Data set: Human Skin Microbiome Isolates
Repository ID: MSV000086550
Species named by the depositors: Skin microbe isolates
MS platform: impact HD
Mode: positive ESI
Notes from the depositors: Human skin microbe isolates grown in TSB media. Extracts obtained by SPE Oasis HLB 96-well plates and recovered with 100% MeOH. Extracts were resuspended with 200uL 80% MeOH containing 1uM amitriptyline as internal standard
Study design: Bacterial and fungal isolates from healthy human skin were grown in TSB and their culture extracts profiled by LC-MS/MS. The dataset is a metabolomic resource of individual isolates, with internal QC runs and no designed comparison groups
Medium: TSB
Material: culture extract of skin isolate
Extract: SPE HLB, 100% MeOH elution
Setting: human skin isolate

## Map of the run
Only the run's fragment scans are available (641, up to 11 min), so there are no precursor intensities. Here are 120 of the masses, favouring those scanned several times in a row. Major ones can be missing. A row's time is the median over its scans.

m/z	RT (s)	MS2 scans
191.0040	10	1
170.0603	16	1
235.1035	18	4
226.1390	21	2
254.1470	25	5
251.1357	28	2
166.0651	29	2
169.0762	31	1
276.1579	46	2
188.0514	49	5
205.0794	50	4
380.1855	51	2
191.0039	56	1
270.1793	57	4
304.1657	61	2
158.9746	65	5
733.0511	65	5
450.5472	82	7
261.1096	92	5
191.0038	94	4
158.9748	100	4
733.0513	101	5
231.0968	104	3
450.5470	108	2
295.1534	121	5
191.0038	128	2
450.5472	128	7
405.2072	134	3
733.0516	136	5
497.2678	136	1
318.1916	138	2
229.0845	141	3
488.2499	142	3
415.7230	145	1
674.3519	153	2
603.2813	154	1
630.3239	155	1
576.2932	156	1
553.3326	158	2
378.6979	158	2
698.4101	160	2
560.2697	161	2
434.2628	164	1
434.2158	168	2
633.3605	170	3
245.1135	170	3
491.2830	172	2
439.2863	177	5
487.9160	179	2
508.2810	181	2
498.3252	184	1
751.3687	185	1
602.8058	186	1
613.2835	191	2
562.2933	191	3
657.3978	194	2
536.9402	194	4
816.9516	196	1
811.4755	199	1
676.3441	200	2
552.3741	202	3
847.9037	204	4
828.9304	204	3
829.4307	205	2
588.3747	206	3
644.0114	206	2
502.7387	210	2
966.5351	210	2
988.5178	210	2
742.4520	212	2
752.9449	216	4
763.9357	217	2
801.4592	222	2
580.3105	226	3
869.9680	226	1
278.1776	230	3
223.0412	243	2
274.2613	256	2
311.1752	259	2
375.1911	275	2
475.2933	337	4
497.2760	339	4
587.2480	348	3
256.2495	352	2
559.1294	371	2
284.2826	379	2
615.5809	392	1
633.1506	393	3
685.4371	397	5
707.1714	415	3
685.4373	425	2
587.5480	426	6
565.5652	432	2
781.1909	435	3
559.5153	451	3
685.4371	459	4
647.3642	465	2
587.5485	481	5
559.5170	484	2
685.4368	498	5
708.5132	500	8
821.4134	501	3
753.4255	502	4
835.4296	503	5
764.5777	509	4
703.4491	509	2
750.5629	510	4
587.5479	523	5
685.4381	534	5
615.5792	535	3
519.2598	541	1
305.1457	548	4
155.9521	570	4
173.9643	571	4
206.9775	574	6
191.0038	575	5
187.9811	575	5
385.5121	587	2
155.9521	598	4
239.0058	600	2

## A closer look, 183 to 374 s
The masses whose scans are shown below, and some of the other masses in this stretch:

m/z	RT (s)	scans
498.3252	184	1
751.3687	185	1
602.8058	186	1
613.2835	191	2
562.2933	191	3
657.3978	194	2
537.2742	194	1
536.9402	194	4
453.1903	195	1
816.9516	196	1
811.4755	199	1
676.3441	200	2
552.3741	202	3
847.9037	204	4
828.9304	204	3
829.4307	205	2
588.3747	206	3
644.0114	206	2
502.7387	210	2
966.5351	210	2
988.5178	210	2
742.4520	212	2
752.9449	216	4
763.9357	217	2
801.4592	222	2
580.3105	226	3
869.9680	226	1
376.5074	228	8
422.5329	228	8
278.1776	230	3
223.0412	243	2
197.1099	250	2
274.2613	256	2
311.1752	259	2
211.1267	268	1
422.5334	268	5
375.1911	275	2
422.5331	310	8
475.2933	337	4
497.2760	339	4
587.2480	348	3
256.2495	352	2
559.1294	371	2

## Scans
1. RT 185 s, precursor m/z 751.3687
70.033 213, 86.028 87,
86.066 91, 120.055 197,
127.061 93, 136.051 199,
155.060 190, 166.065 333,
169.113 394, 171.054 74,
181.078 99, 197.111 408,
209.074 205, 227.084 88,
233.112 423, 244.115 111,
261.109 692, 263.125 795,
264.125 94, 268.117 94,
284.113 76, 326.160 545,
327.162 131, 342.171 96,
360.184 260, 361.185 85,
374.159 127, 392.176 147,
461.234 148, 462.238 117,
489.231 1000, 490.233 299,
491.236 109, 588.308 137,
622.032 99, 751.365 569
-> Tentative composition C38H51N6O10+. This spectrum alone may not be enough to confirm it. Estimated probability 0.52.
Assigned peaks:
  120.055 = C6H6N3+
  127.061 = C4H7N4O+
  136.051 = C6H6N3O+
  155.060 = C10H7N2+
  166.065 = C12H8N+
  171.054 = C10H7N2O+
  263.125 = C11H15N6O2+
  360.184 = C23H24N2O2+•
  374.159 = C20H24NO6+
  392.176 = C26H22N3O+
  461.234 = C18H33N6O8+
  462.238 = C27H32N3O4+
  489.231 = C19H33N6O9+
  588.308 = C34H42N3O6+
  751.365 = precursor
Candidates for C38H50N6O10 [M+H]+, with the chance of each:
  CC(C)C(NC(=O)C1CCCN1C(=O)C(N)Cc1ccc(O)cc1)C(=O)NC(CCC(=O)O)C(=O)N1CCCC1C(=O)NC(Cc1ccccc1)C(=O)O, p=0.35
  other, p=0.65

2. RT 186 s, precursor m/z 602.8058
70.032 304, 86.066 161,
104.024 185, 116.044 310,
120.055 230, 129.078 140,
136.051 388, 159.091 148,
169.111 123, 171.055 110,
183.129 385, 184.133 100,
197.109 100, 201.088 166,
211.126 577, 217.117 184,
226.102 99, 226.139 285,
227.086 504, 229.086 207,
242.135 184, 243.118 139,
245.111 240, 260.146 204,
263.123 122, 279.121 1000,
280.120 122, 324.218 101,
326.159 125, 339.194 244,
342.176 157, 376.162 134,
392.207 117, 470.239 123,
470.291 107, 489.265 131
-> No confident match or formula.

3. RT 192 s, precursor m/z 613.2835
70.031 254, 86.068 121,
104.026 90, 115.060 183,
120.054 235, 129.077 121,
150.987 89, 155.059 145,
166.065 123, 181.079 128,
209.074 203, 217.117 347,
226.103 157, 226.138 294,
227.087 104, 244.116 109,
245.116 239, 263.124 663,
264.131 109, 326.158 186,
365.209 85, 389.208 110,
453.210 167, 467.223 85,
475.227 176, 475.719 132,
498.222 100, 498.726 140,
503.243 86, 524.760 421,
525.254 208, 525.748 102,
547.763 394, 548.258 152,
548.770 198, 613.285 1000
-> Mass differences fit C6H10O4 to 467.223.

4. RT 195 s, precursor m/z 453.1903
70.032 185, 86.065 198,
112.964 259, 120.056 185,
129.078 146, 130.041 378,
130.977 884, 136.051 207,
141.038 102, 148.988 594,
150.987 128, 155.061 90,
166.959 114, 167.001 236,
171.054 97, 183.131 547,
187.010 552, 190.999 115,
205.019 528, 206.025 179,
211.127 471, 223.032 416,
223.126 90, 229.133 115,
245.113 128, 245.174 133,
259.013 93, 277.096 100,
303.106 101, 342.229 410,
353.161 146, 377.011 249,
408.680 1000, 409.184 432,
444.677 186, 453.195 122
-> No confident match or formula.

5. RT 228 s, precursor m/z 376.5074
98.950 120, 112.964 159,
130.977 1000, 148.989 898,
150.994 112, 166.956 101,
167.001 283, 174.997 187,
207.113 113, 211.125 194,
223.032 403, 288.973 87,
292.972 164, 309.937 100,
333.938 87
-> Reads as inorganic or metal-containing ion. Estimated probability 0.80.

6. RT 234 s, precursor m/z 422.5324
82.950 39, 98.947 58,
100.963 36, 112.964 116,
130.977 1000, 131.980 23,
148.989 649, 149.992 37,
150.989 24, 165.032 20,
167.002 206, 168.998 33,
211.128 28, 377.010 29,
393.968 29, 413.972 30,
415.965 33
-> Reads as inorganic or metal-containing ion. Estimated probability 0.80.

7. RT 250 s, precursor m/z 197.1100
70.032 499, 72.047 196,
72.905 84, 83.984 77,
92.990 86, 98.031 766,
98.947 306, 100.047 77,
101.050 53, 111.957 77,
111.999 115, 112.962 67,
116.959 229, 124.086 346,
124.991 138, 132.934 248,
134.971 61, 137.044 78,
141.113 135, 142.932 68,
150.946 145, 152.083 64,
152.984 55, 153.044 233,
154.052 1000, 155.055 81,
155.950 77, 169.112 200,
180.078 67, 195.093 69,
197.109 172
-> No annotation.

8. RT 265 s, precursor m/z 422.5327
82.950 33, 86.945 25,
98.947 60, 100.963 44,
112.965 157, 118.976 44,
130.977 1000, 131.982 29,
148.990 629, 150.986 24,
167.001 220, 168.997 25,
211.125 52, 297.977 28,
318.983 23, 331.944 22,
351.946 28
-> Reads as inorganic or metal-containing ion. Estimated probability 0.80.

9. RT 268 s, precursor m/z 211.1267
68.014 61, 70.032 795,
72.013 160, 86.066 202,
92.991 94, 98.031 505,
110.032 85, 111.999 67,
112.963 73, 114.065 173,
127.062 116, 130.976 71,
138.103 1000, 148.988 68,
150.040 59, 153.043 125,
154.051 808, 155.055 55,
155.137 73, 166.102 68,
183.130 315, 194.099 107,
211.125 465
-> Mass differences fit NH3 to 194.099.

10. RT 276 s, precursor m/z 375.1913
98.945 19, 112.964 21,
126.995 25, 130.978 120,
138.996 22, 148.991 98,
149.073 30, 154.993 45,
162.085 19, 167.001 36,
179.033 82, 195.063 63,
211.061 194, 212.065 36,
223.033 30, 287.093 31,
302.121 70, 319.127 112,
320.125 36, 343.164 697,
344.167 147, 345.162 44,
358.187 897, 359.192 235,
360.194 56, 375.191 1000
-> Tentative composition C20H27N2O5+. Another ion of the same compound would help confirm this.

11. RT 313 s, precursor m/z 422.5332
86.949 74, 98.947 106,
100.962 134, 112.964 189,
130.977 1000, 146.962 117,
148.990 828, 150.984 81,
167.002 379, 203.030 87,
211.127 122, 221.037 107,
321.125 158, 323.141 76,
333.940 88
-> Reads as inorganic or metal-containing ion. Estimated probability 0.80.

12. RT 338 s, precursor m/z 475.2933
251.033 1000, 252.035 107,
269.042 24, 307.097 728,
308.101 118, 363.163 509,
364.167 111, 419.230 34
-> Tentative composition C26H35N8O+. Another ion of the same compound would help confirm this. Much of the strong signal is not assigned to this ion.

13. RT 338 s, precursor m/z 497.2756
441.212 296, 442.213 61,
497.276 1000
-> Tentative composition C26H34N8NaO+. This scan alone may not settle the call. Estimated probability 0.78.
Assigned peaks:
  441.212 = C22H26N8NaO+ (C4H8 lost)
  497.276 = precursor

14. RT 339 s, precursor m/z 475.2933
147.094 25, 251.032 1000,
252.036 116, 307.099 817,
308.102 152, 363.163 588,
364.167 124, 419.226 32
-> Tentative composition C26H35N8O+. Another ion of the same compound would help confirm this. Much of the strong signal is not assigned to this ion.

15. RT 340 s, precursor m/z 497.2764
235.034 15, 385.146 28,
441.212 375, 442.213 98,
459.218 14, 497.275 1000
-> Tentative composition C26H34N8NaO+. This scan alone may not settle the call. Estimated probability 0.77.
Assigned peaks:
  441.212 = C22H26N8NaO+ (C4H8 lost)
  497.275 = precursor

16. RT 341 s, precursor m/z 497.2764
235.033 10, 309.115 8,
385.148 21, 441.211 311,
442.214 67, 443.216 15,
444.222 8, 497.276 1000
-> Tentative composition C26H34N8NaO+. This scan alone may not settle the call.

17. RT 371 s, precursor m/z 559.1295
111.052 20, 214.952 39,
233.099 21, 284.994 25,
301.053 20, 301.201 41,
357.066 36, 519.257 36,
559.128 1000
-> Tentative composition C26H25ClN6NaO3S+. This scan alone may not settle the call. Estimated probability 0.69.
Assigned peaks:
  111.052 = C3H8N2NaO+
  233.099 = C14H17OS+
  559.128 = precursor
Candidates for C26H25ClN6O3S [M+Na]+, with the chance of each:
  N#CCCN(C1CCCC1)S(=O)(=O)c1ccc(Nc2ncc3c(n2)-c2ccc(Cl)cc2NC(=O)C3)cc1, p=0.08
  [C-]#[N+]CCN(C1CCCC1)S(=O)(=O)c1ccc(Nc2ncc3c(n2)-c2ccc(Cl)cc2NC(=O)C3)cc1, p=0.03
  other, p=0.89

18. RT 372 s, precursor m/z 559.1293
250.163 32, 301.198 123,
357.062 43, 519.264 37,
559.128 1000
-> Tentative composition C26H25ClN6NaO3S+. This scan alone may not settle the call.

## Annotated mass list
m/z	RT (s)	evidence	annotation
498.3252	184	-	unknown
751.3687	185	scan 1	tentatively C38H51N6O10+
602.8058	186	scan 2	unknown
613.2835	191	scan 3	unknown
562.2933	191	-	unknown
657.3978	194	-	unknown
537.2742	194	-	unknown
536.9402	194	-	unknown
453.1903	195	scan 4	unknown
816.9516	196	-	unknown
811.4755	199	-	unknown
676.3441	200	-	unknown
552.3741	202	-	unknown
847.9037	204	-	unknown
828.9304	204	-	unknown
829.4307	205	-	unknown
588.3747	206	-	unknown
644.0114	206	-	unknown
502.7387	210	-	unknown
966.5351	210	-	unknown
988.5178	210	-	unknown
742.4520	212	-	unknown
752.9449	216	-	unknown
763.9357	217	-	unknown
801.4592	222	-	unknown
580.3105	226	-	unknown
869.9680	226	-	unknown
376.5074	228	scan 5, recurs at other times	probably an inorganic or metal-containing ion (perhaps background, or a peak's tail)
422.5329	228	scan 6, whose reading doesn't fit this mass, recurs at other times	unknown (perhaps background, or a peak's tail)
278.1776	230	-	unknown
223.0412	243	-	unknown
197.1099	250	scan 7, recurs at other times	unknown (perhaps background, or a peak's tail)
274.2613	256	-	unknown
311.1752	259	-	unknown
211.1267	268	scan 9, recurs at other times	unknown (perhaps background, or a peak's tail)
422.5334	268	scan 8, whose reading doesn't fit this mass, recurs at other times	unknown (perhaps background, or a peak's tail)
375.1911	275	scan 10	tentatively C20H27N2O5+
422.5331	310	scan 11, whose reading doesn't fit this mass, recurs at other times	unknown (perhaps background, or a peak's tail)
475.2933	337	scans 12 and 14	tentatively C26H35N8O+ (the spectrum may be mixed)
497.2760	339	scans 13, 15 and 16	tentatively C26H34N8NaO+
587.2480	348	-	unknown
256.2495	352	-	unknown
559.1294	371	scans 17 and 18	tentatively C26H25ClN6NaO3S+